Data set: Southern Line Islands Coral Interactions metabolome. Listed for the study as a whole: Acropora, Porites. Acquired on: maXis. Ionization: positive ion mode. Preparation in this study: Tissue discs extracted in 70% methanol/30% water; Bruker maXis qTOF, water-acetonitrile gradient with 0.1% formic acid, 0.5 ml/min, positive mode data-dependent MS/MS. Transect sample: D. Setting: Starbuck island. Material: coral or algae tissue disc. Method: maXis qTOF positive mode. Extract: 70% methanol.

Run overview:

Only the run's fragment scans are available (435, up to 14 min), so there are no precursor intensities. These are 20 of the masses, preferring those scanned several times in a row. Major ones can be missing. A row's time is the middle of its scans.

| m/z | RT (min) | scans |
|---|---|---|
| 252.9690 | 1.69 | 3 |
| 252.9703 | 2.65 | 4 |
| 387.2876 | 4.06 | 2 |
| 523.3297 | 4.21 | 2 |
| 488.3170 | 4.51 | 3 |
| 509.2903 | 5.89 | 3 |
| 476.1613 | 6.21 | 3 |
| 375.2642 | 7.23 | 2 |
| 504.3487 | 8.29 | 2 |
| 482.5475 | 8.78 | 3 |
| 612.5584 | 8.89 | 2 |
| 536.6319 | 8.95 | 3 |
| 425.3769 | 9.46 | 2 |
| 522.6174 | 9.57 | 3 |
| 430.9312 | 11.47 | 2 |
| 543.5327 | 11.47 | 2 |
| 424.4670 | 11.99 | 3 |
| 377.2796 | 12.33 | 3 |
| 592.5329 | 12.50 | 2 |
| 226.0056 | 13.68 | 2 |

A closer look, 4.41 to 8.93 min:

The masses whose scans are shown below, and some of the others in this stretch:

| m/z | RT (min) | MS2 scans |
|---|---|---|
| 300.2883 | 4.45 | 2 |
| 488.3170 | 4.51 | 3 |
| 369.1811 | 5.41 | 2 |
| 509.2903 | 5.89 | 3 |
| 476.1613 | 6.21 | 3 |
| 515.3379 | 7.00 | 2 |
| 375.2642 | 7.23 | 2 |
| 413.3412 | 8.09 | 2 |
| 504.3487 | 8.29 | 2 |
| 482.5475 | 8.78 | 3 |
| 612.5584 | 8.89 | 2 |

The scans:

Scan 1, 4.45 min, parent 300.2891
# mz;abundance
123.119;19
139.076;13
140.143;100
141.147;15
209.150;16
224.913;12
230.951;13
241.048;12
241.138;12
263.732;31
Tentative composition C18H38NO2+. Much of the strong signal is not assigned to this ion.

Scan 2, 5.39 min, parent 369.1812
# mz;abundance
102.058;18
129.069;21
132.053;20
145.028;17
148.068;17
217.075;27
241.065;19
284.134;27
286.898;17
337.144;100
Tentative composition C21H25N2O4+.

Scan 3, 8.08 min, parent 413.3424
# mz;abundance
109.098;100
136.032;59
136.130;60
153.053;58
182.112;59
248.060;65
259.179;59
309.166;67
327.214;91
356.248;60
Tentative composition C28H45O2+. Much of the strong signal is not assigned to this ion.

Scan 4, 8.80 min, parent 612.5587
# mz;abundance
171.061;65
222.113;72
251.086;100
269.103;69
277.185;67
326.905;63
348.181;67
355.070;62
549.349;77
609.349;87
Tentative composition C37H74NO5+. Much of the strong signal is not assigned to this ion.

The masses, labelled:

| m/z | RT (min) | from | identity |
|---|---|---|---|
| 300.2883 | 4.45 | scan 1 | tentatively C18H38NO2+ (the spectrum may be mixed) |
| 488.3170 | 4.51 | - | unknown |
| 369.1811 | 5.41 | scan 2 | tentatively C21H25N2O4+ |
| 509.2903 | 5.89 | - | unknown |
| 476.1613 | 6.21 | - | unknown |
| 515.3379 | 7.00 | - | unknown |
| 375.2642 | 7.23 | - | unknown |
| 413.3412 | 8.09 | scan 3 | tentatively C28H45O2+ (the spectrum may be mixed) |
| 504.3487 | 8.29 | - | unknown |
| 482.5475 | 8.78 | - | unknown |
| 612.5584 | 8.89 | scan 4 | tentatively C37H74NO5+ (the spectrum may be mixed) |